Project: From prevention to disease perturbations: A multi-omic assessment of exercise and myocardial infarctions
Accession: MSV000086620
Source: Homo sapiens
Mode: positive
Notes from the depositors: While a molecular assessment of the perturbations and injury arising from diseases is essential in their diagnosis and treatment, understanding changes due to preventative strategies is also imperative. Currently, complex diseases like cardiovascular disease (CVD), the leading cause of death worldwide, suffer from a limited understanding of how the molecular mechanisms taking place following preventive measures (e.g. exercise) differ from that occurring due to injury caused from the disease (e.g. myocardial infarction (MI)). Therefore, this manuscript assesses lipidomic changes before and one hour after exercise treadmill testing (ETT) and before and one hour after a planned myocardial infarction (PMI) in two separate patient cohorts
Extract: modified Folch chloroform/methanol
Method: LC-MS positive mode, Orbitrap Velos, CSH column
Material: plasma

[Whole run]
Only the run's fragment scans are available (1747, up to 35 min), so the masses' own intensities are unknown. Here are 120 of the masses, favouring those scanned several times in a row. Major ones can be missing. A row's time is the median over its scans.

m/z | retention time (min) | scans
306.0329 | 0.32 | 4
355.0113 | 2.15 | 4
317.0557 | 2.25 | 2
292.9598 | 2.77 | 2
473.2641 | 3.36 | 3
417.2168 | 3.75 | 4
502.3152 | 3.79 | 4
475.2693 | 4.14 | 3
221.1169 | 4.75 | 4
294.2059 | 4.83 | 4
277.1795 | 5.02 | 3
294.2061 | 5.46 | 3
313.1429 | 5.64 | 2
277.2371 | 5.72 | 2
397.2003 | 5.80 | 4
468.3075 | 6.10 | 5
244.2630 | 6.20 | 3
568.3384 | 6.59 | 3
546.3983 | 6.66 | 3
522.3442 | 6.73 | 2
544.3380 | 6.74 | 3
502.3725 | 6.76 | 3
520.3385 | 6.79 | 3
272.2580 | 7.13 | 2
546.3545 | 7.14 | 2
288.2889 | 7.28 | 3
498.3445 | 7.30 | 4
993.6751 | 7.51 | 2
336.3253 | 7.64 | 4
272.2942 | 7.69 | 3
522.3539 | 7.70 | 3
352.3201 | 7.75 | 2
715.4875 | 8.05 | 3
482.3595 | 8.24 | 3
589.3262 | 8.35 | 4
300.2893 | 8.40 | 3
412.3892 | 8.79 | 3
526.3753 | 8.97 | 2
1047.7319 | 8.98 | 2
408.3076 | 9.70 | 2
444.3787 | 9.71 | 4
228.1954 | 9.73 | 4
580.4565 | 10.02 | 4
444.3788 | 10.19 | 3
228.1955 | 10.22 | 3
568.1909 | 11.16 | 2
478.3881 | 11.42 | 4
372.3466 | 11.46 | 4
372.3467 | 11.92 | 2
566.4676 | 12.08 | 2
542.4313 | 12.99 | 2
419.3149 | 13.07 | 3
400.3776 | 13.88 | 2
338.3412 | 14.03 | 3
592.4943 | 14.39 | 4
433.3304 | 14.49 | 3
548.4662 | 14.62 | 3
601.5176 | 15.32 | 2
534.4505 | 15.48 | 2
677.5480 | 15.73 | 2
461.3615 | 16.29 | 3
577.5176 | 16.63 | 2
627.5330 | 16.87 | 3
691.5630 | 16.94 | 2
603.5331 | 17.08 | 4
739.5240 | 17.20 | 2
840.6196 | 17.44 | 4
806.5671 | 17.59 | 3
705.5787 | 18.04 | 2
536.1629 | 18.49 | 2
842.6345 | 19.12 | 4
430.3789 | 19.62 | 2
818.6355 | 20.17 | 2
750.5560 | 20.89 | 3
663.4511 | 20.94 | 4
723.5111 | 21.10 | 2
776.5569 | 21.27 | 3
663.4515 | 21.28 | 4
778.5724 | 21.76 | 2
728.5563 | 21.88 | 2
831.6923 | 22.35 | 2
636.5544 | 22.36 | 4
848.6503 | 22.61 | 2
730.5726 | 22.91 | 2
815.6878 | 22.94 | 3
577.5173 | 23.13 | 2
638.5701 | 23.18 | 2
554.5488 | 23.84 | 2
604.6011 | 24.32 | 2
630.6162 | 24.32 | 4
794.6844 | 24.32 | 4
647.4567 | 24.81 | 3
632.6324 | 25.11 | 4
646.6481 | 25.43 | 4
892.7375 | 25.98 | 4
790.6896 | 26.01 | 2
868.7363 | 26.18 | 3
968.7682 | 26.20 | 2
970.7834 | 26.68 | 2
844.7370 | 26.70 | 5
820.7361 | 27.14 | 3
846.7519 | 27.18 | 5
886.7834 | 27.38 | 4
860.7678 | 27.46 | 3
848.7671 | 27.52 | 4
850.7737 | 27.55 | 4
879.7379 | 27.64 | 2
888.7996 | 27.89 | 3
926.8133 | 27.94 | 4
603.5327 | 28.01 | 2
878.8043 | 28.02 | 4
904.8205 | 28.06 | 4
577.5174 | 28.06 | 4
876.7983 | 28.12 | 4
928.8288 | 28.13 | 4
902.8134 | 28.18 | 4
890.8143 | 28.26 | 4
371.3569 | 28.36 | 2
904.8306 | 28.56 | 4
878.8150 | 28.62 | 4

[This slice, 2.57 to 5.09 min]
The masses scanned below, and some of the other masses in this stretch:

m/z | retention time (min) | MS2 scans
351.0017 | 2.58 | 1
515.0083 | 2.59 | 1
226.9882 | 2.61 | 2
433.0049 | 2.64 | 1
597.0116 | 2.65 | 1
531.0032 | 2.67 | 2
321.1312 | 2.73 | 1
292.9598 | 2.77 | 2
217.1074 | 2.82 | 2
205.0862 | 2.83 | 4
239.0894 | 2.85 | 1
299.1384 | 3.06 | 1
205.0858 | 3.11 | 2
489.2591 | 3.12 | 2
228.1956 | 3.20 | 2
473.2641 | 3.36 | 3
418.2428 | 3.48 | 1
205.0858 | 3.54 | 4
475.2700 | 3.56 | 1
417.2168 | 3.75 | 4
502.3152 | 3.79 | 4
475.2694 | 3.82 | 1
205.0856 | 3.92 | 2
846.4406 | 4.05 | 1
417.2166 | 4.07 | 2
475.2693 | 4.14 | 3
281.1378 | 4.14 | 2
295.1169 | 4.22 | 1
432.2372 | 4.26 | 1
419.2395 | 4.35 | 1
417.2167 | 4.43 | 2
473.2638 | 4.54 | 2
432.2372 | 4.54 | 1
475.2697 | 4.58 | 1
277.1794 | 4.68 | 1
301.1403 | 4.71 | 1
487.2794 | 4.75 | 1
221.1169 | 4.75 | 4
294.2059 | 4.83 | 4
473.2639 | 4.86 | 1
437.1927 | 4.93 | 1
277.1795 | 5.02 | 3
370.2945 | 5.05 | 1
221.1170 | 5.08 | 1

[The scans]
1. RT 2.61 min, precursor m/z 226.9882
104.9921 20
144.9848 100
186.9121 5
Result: Reads as salt cluster ion (C4H7O5Na4+).

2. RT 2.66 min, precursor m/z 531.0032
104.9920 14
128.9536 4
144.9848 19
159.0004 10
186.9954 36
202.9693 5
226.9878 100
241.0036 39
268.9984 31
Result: Likely inorganic or metal-containing ion. This scan alone may not settle the call.

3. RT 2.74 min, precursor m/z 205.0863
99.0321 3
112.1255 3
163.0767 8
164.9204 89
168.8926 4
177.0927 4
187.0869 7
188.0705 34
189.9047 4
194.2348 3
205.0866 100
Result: Best ion formula, uncertain: C12H13O3+. This scan alone may not settle the call.

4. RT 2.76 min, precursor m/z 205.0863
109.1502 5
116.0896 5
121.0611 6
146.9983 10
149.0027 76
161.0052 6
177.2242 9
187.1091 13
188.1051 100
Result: Best ion formula, uncertain: C12H13O3+. This scan alone may not settle the call. Some main peaks are unassigned, so the spectrum may be mixed.

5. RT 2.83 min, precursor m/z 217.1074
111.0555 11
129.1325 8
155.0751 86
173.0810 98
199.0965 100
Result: Mass differences fit H2O to 199.0965. Small ions: 111.0555 C5H7N2O+. No confident formula. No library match.

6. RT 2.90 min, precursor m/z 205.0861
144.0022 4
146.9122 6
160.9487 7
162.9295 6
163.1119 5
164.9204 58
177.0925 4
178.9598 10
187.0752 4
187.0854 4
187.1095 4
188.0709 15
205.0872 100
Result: Best ion formula, uncertain: C12H13O3+. This scan alone may not settle the call.

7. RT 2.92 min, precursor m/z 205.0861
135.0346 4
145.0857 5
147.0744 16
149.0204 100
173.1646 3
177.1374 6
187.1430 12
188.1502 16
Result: Best ion formula, uncertain: C12H13O3+. May be an in-source fragment. Some main peaks are unassigned, so the spectrum may be mixed.

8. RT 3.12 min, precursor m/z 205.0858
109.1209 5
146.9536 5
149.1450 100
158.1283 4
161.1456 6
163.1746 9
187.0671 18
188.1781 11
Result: Best ion formula, uncertain: C12H13O3+. This scan alone may not settle the call. Some main peaks are unassigned, so the spectrum may be mixed.

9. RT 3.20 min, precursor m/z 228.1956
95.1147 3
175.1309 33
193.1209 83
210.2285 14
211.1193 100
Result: Best ion formula, uncertain: C13H26NO2+. Some main peaks are unassigned, so the spectrum may be mixed.

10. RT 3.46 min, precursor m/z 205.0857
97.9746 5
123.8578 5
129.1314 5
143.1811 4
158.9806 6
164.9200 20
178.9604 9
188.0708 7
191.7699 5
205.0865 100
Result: Best ion formula, uncertain: C12H13O3+. This scan alone may not settle the call.

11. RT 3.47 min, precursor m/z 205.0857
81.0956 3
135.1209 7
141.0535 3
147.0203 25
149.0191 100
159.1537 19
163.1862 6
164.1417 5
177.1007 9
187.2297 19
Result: Best ion formula, uncertain: C12H13O3+. This scan alone may not settle the call. Some main peaks are unassigned, so the spectrum may be mixed.

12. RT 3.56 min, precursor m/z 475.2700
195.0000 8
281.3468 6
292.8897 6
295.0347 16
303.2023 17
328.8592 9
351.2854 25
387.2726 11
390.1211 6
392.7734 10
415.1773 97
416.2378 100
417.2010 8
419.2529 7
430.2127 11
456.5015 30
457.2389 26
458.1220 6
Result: Best ion formula, uncertain: C28H35N4O3+. This scan alone may not settle the call.

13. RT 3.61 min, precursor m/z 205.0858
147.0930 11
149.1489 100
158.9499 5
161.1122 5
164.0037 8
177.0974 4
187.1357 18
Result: Best ion formula, uncertain: C12H13O3+. This scan alone may not settle the call. Some main peaks are unassigned, so the spectrum may be mixed.

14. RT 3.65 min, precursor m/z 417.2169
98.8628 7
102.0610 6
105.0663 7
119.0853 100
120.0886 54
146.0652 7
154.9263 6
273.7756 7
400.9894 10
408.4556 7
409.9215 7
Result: Small ions: 119.0853 C9H11+, 105.0663 C3H9N2O2+. Ranked ion formulas (unconfirmed): C26H29N2O3+ 0.31. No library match.

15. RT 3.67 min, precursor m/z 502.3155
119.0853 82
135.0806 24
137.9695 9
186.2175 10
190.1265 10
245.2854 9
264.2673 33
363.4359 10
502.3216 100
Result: Small ions: 135.0806 C9H11O+, 119.0853 C9H11+. Ranked ion formulas (unconfirmed): C29H44NO6+ 0.47. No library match.

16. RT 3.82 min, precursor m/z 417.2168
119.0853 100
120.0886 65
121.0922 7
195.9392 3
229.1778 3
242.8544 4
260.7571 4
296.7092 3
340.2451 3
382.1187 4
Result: Small ions: 119.0853 C9H11+. Ranked ion formulas (unconfirmed): C26H29N2O3+ 0.33. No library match.

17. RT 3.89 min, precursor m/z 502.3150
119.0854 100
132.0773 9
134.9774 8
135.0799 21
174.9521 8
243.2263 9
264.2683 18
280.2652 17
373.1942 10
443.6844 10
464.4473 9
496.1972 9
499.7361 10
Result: Small ions: 119.0854 C9H11+. Ranked ion formulas (unconfirmed): C29H44NO6+ 0.40. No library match.

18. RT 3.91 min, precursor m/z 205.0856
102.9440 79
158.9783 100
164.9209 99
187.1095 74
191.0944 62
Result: Composition C12H13O3+; not identified further. This scan alone may not settle the call.

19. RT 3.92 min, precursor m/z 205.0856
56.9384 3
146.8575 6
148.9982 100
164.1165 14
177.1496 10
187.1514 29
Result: Composition C12H13O3+; not identified further. This scan alone may not settle the call. Some main peaks are unassigned, so the spectrum may be mixed.

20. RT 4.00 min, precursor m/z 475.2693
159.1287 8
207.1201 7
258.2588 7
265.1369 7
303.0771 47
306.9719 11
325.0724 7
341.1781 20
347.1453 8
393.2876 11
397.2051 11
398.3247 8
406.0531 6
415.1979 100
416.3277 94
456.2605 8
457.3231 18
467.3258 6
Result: Best ion formula, uncertain: C28H35N4O3+. This scan alone may not settle the call.

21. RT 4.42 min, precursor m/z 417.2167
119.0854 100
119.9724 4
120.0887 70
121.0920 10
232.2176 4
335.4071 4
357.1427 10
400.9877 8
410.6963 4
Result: Small ions: 119.0854 C9H11+. Ranked ion formulas (unconfirmed): C26H29N2O3+ 0.30. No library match.

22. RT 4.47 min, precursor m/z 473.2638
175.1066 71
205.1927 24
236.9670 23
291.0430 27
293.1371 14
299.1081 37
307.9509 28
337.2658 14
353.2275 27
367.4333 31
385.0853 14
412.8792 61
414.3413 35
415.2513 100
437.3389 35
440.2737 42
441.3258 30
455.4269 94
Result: Best ion formula, uncertain: C26H37N2O6+. This scan alone may not settle the call. Some main peaks are unassigned, so the spectrum may be mixed.

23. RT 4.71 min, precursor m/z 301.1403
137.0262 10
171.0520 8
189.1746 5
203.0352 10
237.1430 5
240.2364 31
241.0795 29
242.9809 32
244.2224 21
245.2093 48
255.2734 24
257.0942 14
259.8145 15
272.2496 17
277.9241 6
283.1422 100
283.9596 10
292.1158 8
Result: Composition C16H22NaO4+; not identified further. Another ion of the same compound would help confirm this.

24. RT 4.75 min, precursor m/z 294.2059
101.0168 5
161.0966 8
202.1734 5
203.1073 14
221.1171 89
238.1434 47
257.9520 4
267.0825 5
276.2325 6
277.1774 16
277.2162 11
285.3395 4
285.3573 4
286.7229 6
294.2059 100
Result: Composition C17H28NO3+; not identified further. This scan alone may not settle the call.
Peak assignments: 294.2059 C17H28NO3+ (precursor) | 238.1434 C13H20NO3+ (C4H8 lost) | 221.1171 C13H17O3+ (C4H11N lost) | 161.0966 C11H13O+

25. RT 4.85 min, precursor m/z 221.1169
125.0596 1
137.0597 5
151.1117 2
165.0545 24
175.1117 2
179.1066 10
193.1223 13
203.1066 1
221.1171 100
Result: Composition C13H17O3+; not identified further.
Peak assignments: 221.1171 C13H17O3+ (precursor) | 203.1066 C13H15O2+ (H2O lost) | 193.1223 C12H17O2+ (CO lost) | 179.1066 C11H15O2+ (C2H2O lost) | 175.1117 C12H15O+ (CH2O2 lost) | 165.0545 C9H9O3+ (C4H8 lost) | 151.1117 C10H15O+ (C3H2O2 lost) | 137.0597 C8H9O2+ (C5H8O lost) | 125.0596 C7H9O2+ (C6H8O lost)

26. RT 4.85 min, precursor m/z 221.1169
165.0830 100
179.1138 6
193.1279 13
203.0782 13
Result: Composition C13H17O3+; not identified further. This scan alone may not settle the call. Some main peaks are unassigned, so the spectrum may be mixed.

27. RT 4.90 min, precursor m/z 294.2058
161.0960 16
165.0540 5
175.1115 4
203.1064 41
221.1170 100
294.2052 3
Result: Composition C17H28NO3+; not identified further. Class: Benzene and substituted derivatives.
Peak assignments: 294.2052 C17H28NO3+ (precursor) | 221.1170 C13H17O3+ (C4H11N lost) | 175.1115 C12H15O+ | 165.0540 C9H9O3+ | 161.0960 C11H13O+

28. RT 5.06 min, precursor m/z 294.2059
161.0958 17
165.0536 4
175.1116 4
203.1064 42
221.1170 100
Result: Composition C17H28NO3+; not identified further. Class: Benzene and substituted derivatives.
Peak assignments: 221.1170 C13H17O3+ (C4H11N lost) | 165.0536 C9H9O3+ | 161.0958 C11H13O+

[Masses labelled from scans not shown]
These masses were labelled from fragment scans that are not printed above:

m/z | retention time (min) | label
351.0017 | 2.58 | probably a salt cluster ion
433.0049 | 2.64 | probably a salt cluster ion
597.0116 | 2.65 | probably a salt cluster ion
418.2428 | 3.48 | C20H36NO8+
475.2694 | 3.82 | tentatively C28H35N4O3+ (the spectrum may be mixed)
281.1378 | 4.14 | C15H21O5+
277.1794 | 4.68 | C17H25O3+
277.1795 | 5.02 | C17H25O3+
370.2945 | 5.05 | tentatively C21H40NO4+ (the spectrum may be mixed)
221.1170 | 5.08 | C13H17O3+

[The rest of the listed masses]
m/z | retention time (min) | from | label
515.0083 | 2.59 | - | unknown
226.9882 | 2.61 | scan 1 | probably a salt cluster ion
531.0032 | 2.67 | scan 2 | probably an inorganic or metal-containing ion
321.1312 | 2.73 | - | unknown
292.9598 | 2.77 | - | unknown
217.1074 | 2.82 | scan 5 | unknown
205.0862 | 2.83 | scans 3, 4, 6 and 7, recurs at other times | tentatively C12H13O3+ (perhaps background, or a peak's tail)
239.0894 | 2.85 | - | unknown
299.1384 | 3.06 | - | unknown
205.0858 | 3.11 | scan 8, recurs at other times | tentatively C12H13O3+ (the spectrum may be mixed) (perhaps background, or a peak's tail)
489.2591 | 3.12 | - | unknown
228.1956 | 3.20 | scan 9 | tentatively C13H26NO2+ (the spectrum may be mixed)
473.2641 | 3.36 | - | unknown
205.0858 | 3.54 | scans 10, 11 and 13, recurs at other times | tentatively C12H13O3+ (perhaps background, or a peak's tail)
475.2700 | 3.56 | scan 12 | tentatively C28H35N4O3+
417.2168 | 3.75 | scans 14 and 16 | unknown
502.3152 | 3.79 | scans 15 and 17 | unknown
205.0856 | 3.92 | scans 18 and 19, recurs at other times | probably C12H13O3+ (perhaps background, or a peak's tail)
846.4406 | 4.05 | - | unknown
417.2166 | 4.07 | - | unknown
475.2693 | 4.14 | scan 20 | tentatively C28H35N4O3+
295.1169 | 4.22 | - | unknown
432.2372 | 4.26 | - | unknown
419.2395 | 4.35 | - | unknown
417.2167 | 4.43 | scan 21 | unknown
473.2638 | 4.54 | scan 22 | tentatively C26H37N2O6+ (the spectrum may be mixed)
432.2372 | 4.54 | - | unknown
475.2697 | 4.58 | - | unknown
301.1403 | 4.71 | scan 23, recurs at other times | probably C16H22NaO4+ (perhaps background, or a peak's tail)
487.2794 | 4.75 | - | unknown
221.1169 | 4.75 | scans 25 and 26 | C13H17O3+
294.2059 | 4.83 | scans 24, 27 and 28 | probably C17H28NO3+
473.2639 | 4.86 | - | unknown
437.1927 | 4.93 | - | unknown